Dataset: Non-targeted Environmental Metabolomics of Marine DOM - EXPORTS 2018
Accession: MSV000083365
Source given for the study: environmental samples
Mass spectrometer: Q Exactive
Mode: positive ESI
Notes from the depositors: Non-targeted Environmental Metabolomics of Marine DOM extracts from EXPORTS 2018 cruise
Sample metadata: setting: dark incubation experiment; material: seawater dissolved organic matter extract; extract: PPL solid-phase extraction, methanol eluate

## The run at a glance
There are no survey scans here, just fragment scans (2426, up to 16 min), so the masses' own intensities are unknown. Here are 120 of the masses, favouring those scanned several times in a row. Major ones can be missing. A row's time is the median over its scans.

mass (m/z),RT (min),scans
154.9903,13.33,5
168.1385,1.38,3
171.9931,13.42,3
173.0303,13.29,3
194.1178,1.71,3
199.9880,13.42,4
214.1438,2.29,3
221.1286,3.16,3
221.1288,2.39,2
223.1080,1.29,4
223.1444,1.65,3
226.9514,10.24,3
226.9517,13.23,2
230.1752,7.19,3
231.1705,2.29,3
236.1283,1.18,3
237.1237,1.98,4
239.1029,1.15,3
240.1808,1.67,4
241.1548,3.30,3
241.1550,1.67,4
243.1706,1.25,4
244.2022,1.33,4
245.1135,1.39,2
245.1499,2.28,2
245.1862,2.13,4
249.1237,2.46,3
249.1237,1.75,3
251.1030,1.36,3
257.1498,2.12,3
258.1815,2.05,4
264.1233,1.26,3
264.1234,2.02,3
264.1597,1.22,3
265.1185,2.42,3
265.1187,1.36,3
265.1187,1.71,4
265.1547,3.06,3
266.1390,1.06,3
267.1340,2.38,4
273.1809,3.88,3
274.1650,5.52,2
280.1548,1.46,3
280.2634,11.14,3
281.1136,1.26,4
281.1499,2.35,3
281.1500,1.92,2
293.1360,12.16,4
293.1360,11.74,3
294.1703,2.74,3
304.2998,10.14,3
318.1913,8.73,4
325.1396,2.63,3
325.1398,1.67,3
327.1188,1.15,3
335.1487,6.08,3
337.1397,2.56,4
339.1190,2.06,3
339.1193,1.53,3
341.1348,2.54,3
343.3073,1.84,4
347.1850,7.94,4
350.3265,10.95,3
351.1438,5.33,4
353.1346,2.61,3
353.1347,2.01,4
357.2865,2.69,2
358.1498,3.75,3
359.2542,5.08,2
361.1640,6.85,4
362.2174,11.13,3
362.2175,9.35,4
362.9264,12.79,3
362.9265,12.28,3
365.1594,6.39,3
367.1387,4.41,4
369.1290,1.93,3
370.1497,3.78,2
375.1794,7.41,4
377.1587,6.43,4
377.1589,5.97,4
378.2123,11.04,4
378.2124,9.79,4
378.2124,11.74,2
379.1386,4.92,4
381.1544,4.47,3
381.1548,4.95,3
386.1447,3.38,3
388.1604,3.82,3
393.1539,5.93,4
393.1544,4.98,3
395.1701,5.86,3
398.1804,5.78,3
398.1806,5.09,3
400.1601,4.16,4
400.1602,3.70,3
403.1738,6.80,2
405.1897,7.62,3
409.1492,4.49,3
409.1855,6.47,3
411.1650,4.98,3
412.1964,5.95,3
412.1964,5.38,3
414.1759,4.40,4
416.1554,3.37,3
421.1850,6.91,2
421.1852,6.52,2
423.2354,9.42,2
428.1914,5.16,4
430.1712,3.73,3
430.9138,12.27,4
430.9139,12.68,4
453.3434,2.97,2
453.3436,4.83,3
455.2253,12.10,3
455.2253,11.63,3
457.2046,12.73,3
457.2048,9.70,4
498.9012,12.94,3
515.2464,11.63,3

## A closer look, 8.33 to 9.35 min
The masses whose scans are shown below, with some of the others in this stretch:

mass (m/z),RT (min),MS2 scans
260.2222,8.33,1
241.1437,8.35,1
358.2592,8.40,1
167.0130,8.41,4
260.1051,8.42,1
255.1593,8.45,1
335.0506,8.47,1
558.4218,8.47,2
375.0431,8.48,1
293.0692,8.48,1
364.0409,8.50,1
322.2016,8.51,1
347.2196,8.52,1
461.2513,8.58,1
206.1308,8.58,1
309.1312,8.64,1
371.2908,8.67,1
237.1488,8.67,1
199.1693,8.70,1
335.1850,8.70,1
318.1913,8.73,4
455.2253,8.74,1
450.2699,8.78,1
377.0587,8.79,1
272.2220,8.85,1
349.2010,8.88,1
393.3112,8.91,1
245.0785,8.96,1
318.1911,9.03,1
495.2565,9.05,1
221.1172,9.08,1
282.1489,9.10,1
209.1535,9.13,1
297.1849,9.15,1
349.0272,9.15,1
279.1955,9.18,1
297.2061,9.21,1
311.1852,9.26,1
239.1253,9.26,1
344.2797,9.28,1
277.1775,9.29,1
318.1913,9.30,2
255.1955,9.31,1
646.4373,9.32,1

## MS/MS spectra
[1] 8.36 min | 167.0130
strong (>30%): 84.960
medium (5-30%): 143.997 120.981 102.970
Likely inorganic or metal-containing ion. (p = 0.80)

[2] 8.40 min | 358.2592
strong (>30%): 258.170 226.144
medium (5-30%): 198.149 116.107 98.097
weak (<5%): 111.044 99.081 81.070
Tentative composition C19H36NO5+. (p = 0.71).
Assigned peaks:
258.170 = C13H24NO4+ (C6H12O lost)
226.144 = C12H20NO3+ (C7H16O2 lost)
198.149 = C11H20NO2+ (C8H16O3 lost)
116.107 = C6H14NO+
111.044 = C6H7O2+
99.081 = C6H11O+
98.097 = C6H12N+
81.070 = C6H9+

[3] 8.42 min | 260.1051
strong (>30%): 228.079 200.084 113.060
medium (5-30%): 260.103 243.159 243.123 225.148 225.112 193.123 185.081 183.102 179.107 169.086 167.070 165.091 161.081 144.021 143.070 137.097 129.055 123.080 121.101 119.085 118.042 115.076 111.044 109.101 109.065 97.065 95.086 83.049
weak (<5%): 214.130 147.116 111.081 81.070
Losses from the precursor: CH4O to 228.079, C2H4O2 to 200.084. Low-mass fragments fit 169.086 C9H13O3+, 167.070 C9H11O3+, 165.091 C10H13O2+, 143.070 C7H11O3+, 137.097 C9H13O+, 129.055 C6H9O3+, 123.080 C8H11O+, 121.101 C9H13+, 119.085 C9H11+, 115.076 C6H11O2+, 113.060 C6H9O2+, 111.044 C6H7O2+, 109.101 C8H13+, 109.065 C7H9O+, 97.065 C6H9O+, 95.086 C7H11+, 83.049 C5H7O+. Tentative formulas, best first: C11H19NO4P+ 0.28.

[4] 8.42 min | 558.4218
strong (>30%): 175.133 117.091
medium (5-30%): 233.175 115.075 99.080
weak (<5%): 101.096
[M+NH4]+ of C27H56O10; best candidate, uncertain: PPG (9), CC(O)COC(C)COC(C)COC(C)COC(C)COC(C)COC(C)COC(C)COC(C)CO. (p = 0.67). Likely class: Organooxygen compounds.
Assigned peaks:
233.175 = C12H25O4+
175.133 = C9H19O3+
117.091 = C6H13O2+
115.075 = C6H11O2+
101.096 = C6H13O+
99.080 = C6H11O+
Candidates for C27H56O10 [M+NH4]+, with the chance of each:
PPG (9), CC(O)COC(C)COC(C)COC(C)COC(C)COC(C)COC(C)COC(C)COC(C)CO, p=0.67
none of these, p=0.33

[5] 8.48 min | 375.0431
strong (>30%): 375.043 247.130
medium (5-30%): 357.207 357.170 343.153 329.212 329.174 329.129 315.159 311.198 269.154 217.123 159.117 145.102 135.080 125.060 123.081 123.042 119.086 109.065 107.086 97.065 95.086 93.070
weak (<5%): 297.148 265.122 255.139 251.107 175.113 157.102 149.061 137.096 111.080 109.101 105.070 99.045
Low-mass fragments fit 159.117 C12H15+, 137.096 C9H13O+, 135.080 C9H11O+, 125.060 C7H9O2+, 123.081 C8H11O+, 119.086 C9H11+, 111.080 C7H11O+, 109.101 C8H13+, 109.065 C7H9O+, 107.086 C8H11+, 105.070 C8H9+, 99.045 C5H7O2+, 97.065 C6H9O+, 95.086 C7H11+, 93.070 C7H9+.

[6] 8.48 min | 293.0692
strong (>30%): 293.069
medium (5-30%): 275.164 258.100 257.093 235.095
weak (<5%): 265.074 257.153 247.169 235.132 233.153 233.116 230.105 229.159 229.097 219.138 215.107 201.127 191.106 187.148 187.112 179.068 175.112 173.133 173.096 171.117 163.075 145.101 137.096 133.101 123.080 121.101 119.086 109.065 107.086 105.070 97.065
Losses from the precursor: CO to 265.074, HCl to 257.093. Low-mass fragments fit 145.101 C11H13+, 137.096 C9H13O+, 133.101 C10H13+, 123.080 C8H11O+, 121.101 C9H13+, 119.086 C9H11+, 109.065 C7H9O+, 107.086 C8H11+, 105.070 C8H9+, 97.065 C6H9O+. Tentative formulas, best first: C14H14ClN2O3+ 0.12.

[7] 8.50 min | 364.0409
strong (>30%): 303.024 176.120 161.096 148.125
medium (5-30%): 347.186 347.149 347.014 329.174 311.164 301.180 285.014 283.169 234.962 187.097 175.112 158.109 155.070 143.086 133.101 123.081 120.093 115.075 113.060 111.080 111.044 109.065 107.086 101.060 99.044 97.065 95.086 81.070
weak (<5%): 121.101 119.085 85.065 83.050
Losses from the precursor: NH3 to 347.014. Low-mass fragments fit 155.070 C8H11O3+, 143.086 C11H11+, 133.101 C10H13+, 123.081 C8H11O+, 115.075 C6H11O2+, 113.060 C6H9O2+, 111.080 C7H11O+, 111.044 C6H7O2+, 109.065 C7H9O+, 107.086 C8H11+, 101.060 C5H9O2+, 99.044 C5H7O2+, 97.065 C6H9O+, 95.086 C7H11+, 81.070 C6H9+.

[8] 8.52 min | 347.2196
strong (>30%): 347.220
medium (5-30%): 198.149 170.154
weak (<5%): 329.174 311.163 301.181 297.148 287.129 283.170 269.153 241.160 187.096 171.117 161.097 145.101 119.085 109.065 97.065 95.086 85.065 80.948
The ion is C19H32NaO4+. Another ion of the same compound would help confirm this.

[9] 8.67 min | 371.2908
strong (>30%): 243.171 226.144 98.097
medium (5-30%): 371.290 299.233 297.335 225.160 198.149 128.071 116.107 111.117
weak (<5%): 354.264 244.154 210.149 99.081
The ion is C20H39N2O4+. (p = 0.96).
Assigned peaks:
371.290 = C20H39N2O4+ precursor
354.264 = C20H36NO4+ (NH3 lost)
299.233 = C16H31N2O3+ (C4H8O lost)
244.154 = C12H22NO4+ (C8H17N lost)
243.171 = C12H23N2O3+ (C8H16O lost)
226.144 = C12H20NO3+ (C8H19NO lost)
225.160 = C12H21N2O2+ (C8H18O2 lost)
210.149 = C12H20NO2+ (C8H19NO2 lost)
198.149 = C11H20NO2+ (C9H19NO2 lost)
128.071 = C6H10NO2+
116.107 = C6H14NO+
111.117 = C8H15+
99.081 = C6H11O+
98.097 = C6H12N+

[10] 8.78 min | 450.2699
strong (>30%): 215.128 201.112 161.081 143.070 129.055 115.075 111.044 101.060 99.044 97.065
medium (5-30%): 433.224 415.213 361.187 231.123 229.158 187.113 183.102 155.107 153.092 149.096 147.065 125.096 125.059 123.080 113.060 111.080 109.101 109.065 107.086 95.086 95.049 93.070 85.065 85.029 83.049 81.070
Likely formula C21H36O9 ([M+NH4]+, ion C21H40NO9+). (p = 0.95).
Assigned peaks:
231.123 = C11H19O5+
215.128 = C11H19O4+
201.112 = C10H17O4+
187.113 = C13H15O+
183.102 = C10H15O3+
161.081 = C7H13O4+
155.107 = C9H15O2+
153.092 = C9H13O2+
149.096 = C10H13O+
147.065 = C6H11O4+
143.070 = C7H11O3+
129.055 = C6H9O3+
125.096 = C8H13O+
125.059 = C7H9O2+
123.080 = C8H11O+
115.075 = C6H11O2+
113.060 = C6H9O2+
111.080 = C7H11O+
111.044 = C6H7O2+
109.101 = C8H13+
109.065 = C7H9O+
107.086 = C8H11+
101.060 = C5H9O2+
99.044 = C5H7O2+
97.065 = C6H9O+
95.086 = C7H11+
95.049 = C6H7O+
93.070 = C7H9+
85.065 = C5H9O+
85.029 = C4H5O2+
83.049 = C5H7O+
81.070 = C6H9+

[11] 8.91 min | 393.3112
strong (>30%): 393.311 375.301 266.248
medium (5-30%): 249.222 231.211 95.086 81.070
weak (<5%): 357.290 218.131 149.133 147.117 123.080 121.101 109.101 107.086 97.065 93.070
The ion is C23H41N2O3+. (p = 0.97).
Assigned peaks:
393.311 = C23H41N2O3+ precursor
375.301 = C23H39N2O2+ (H2O lost)
357.290 = C23H37N2O+ (2 H2O lost)
266.248 = C17H32NO+ (C6H9NO2 lost)
249.222 = C17H29O+ (C6H12N2O2 lost)
231.211 = C17H27+ (C6H14N2O3 lost)
149.133 = C11H17+
147.117 = C11H15+
123.080 = C8H11O+
121.101 = C9H13+
109.101 = C8H13+
107.086 = C8H11+
97.065 = C6H9O+
95.086 = C7H11+
93.070 = C7H9+
81.070 = C6H9+

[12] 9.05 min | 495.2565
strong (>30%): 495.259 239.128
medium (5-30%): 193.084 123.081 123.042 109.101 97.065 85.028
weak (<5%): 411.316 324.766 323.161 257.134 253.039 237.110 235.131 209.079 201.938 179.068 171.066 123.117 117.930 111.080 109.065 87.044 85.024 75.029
Low-mass fragments fit 123.117 C9H15+, 123.081 C8H11O+, 111.080 C7H11O+, 109.101 C8H13+, 109.065 C7H9O+, 87.044 C4H7O2+, 85.028 C4H5O2+.

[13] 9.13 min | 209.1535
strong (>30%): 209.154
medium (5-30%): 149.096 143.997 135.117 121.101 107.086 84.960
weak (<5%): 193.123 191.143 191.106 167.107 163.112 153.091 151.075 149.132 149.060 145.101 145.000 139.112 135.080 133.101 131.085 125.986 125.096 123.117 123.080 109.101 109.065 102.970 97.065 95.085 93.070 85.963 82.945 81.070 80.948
The ion is C13H21O2+. (p = 1.00).
Assigned peaks:
209.154 = C13H21O2+ precursor
193.123 = C12H17O2+ (CH4 lost)
191.143 = C13H19O+ (H2O lost)
167.107 = C10H15O2+ (C3H6 lost)
163.112 = C11H15O+ (C2H6O lost)
153.091 = C9H13O2+ (C4H8 lost)
151.075 = C9H11O2+ (C4H10 lost)
149.132 = C11H17+ (C2H4O2 lost)
149.096 = C10H13O+ (C3H8O lost)
145.101 = C11H13+
139.112 = C9H15O+ (C4H6O lost)
135.117 = C10H15+ (C3H6O2 lost)
135.080 = C9H11O+ (C4H10O lost)
133.101 = C10H13+ (C3H8O2 lost)
131.085 = C10H11+
125.096 = C8H13O+ (C5H8O lost)
123.117 = C9H15+ (C4H6O2 lost)
123.080 = C8H11O+ (C5H10O lost)
121.101 = C9H13+ (C4H8O2 lost)
109.101 = C8H13+ (C5H8O2 lost)
109.065 = C7H9O+ (C6H12O lost)
107.086 = C8H11+ (C5H10O2 lost)
97.065 = C6H9O+ (C7H12O lost)
95.085 = C7H11+ (C6H10O2 lost)
93.070 = C7H9+ (C6H12O2 lost)
81.070 = C6H9+ (C7H12O2 lost)

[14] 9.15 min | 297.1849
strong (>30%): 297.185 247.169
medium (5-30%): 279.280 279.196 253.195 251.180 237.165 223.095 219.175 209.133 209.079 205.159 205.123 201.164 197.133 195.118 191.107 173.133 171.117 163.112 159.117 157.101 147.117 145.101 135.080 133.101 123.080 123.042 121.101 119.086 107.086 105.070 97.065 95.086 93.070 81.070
The ion is C20H25O2+. (p = 1.00).
Assigned peaks:
297.185 = C20H25O2+ precursor
253.195 = C19H25+ (CO2 lost)
251.180 = C19H23+ (CH2O2 lost)
247.169 = C16H23O2+ (C4H2 lost)
209.133 = C16H17+ (C4H8O2 lost)
205.159 = C14H21O+ (C6H4O lost)
205.123 = C13H17O2+ (C7H8 lost)
201.164 = C15H21+ (C5H4O2 lost)
197.133 = C15H17+ (C5H8O2 lost)
195.118 = C15H15+ (C5H10O2 lost)
191.107 = C12H15O2+ (C8H10 lost)
173.133 = C13H17+ (C7H8O2 lost)
171.117 = C13H15+ (C7H10O2 lost)
163.112 = C11H15O+ (C9H10O lost)
159.117 = C12H15+ (C8H10O2 lost)
157.101 = C12H13+ (C8H12O2 lost)
147.117 = C11H15+ (C9H10O2 lost)
145.101 = C11H13+ (C9H12O2 lost)
135.080 = C9H11O+ (C11H14O lost)
133.101 = C10H13+ (C10H12O2 lost)
123.080 = C8H11O+ (C12H14O lost)
121.101 = C9H13+ (C11H12O2 lost)
119.086 = C9H11+ (C11H14O2 lost)
107.086 = C8H11+ (C12H14O2 lost)
105.070 = C8H9+ (C12H16O2 lost)
97.065 = C6H9O+
95.086 = C7H11+
93.070 = C7H9+
81.070 = C6H9+

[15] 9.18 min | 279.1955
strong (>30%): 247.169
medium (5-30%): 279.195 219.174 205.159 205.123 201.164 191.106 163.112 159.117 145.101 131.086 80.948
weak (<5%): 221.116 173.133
Level 3: related to the [M+H]+ ion of Methyl jasmonate, CCC=CCC1C(=O)CCC1CC(=O)OC, with +C4H6 (+54.0470 Da). Formula C17H26O3, [M+H]+. The formula is firmer than the structure.
Assigned peaks:
279.195 = C17H27O3+ precursor
247.169 = C16H23O2+ (CH4O lost)
219.174 = C15H23O+ (C2H4O2 lost)
205.159 = C14H21O+ (C3H6O2 lost)
205.123 = C13H17O2+ (C4H10O lost)
201.164 = C15H21+ (C2H6O3 lost)
191.106 = C12H15O2+ (C5H12O lost)
173.133 = C13H17+ (C4H10O3 lost)
163.112 = C11H15O+ (C6H12O2 lost)
159.117 = C12H15+ (C5H12O3 lost)
145.101 = C11H13+ (C6H14O3 lost)
131.086 = C10H11+ (C7H16O3 lost)

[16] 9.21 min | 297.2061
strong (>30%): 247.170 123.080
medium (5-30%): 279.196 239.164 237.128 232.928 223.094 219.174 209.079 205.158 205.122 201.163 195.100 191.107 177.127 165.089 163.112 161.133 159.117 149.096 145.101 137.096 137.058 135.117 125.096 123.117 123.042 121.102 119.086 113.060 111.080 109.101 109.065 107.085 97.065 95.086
The ion is C17H29O4+. (p = 0.98).
Assigned peaks:
279.196 = C17H27O3+ (H2O lost)
247.170 = C16H23O2+
239.164 = C14H23O3+ (C3H6O lost)
219.174 = C15H23O+ (C2H6O3 lost)
205.158 = C14H21O+ (C3H8O3 lost)
201.163 = C15H21+
177.127 = C12H17O+ (C5H12O3 lost)
163.112 = C11H15O+ (C6H14O3 lost)
161.133 = C12H17+ (C5H12O4 lost)
159.117 = C12H15+
149.096 = C10H13O+ (C7H16O3 lost)
145.101 = C11H13+
137.096 = C9H13O+ (C8H16O3 lost)
135.117 = C10H15+ (C7H14O4 lost)
125.096 = C8H13O+ (C9H16O3 lost)
123.117 = C9H15+ (C8H14O4 lost)
123.080 = C8H11O+ (C9H18O3 lost)
121.102 = C9H13+ (C8H16O4 lost)
119.086 = C9H11+ (C8H18O4 lost)
113.060 = C6H9O2+ (C11H20O2 lost)
111.080 = C7H11O+ (C10H18O3 lost)
109.101 = C8H13+ (C9H16O4 lost)
109.065 = C7H9O+ (C10H20O3 lost)
107.085 = C8H11+ (C9H18O4 lost)
97.065 = C6H9O+
95.086 = C7H11+

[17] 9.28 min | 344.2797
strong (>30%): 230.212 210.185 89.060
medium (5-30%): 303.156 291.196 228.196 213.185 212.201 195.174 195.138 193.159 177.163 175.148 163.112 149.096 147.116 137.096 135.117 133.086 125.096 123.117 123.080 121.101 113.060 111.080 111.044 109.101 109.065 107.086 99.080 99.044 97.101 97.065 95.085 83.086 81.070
The ion is C19H38NO4+. (p = 0.96).
Assigned peaks:
230.212 = C13H28NO2+ (C6H10O2 lost)
228.196 = C13H26NO2+ (C6H12O2 lost)
213.185 = C13H25O2+ (C6H13NO2 lost)
212.201 = C13H26NO+ (C6H12O3 lost)
210.185 = C13H24NO+ (C6H14O3 lost)
195.174 = C13H23O+ (C6H15NO3 lost)
177.163 = C13H21+
175.148 = C13H19+
163.112 = C11H15O+
149.096 = C10H13O+
147.116 = C11H15+
137.096 = C9H13O+
135.117 = C10H15+
125.096 = C8H13O+
123.117 = C9H15+
123.080 = C8H11O+
121.101 = C9H13+
113.060 = C6H9O2+
111.080 = C7H11O+
111.044 = C6H7O2+
109.101 = C8H13+
109.065 = C7H9O+
107.086 = C8H11+
99.080 = C6H11O+
99.044 = C5H7O2+
97.101 = C7H13+
97.065 = C6H9O+
95.085 = C7H11+
83.086 = C6H11+
81.070 = C6H9+

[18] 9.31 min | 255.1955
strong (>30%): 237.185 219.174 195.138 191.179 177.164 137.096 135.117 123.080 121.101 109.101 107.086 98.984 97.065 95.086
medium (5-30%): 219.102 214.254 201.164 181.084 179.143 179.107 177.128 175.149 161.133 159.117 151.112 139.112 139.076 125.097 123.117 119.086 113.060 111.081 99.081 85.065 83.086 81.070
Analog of 7-methylidene-10-oxo-4-propan-2-ylundec-5-enoic acid (C=C(C=CC(CCC(=O)O)C(C)C)CCC(C)=O); mass difference +2.0157, +H2. So [M+H]+ of C15H26O3. The link is tentative.
Assigned peaks:
237.185 = C15H25O2+ (H2O lost)
219.174 = C15H23O+ (2 H2O lost)
201.164 = C15H21+ (3 H2O lost)
195.138 = C12H19O2+ (C3H8O lost)
191.179 = C14H23+ (CH2O2 + H2O lost)
179.143 = C12H19O+ (C3H8O2 lost)
177.164 = C13H21+ (C2H6O3 lost)
177.128 = C12H17O+
175.149 = C13H19+
161.133 = C12H17+
159.117 = C12H15+
139.112 = C9H15O+ (C6H12O2 lost)
137.096 = C9H13O+ (C6H14O2 lost)
135.117 = C10H15+ (C5H12O3 lost)
125.097 = C8H13O+ (C7H14O2 lost)
123.117 = C9H15+ (C6H12O3 lost)
123.080 = C8H11O+ (C7H16O2 lost)
121.101 = C9H13+ (C6H14O3 lost)
119.086 = C9H11+
111.081 = C7H11O+ (C8H16O2 lost)
109.101 = C8H13+ (C7H14O3 lost)
107.086 = C8H11+ (C7H16O3 lost)
99.081 = C6H11O+ (C9H16O2 lost)
97.065 = C6H9O+ (C9H18O2 lost)
95.086 = C7H11+ (C8H16O3 lost)
85.065 = C5H9O+ (C10H18O2 lost)
83.086 = C6H11+ (C9H16O3 lost)
81.070 = C6H9+ (C9H18O3 lost)

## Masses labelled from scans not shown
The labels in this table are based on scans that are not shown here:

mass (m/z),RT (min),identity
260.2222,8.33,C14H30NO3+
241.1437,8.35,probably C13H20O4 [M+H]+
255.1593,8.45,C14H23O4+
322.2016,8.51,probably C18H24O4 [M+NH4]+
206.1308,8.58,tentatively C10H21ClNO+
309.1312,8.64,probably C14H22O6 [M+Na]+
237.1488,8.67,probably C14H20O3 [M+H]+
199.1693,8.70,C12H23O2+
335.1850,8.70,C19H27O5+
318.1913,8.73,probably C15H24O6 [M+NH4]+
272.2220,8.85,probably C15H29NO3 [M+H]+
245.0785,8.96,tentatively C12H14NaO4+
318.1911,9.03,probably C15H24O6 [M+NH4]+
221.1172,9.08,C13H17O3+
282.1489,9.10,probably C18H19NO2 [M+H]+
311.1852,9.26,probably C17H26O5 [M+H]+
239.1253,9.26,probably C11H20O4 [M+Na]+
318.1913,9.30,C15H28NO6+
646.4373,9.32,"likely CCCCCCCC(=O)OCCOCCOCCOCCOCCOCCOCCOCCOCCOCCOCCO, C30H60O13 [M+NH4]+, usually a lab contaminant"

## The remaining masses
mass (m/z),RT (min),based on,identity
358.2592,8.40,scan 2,tentatively C19H36NO5+
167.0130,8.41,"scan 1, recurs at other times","probably an inorganic or metal-containing ion (perhaps background, or a peak's tail)"
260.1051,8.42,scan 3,no label
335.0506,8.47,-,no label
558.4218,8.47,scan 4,"tentatively PPG (9), C27H56O10 [M+NH4]+, usually a lab contaminant"
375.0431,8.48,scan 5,no label
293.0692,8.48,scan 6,no label
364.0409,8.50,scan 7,no label
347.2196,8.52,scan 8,probably C19H32NaO4+
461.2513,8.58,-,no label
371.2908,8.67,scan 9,C20H39N2O4+
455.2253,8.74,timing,probably [M+Na]+ of the molecule that gives 450.2699 (C21H36O9)
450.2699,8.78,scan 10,probably C21H36O9 [M+NH4]+
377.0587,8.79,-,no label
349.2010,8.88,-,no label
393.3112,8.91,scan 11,C23H41N2O3+
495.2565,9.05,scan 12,no label
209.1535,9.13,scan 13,C13H21O2+
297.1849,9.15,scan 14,C20H25O2+
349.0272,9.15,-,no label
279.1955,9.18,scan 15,probably C17H26O3 [M+H]+
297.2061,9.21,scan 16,C17H29O4+
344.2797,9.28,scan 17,C19H38NO4+
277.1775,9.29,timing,probably [M+Na]+ of the molecule that gives 255.1955 (C15H26O3)
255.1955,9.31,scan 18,probably C15H26O3 [M+H]+

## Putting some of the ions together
- At 8.78 min, 2 masses probably come from one molecule, C21H36O9: 450.2699 [M+NH4]+ and 455.2253 [M+Na]+.
- At 9.31 min, 2 masses probably come from one molecule, C15H26O3: 255.1955 [M+H]+ and 277.1775 [M+Na]+.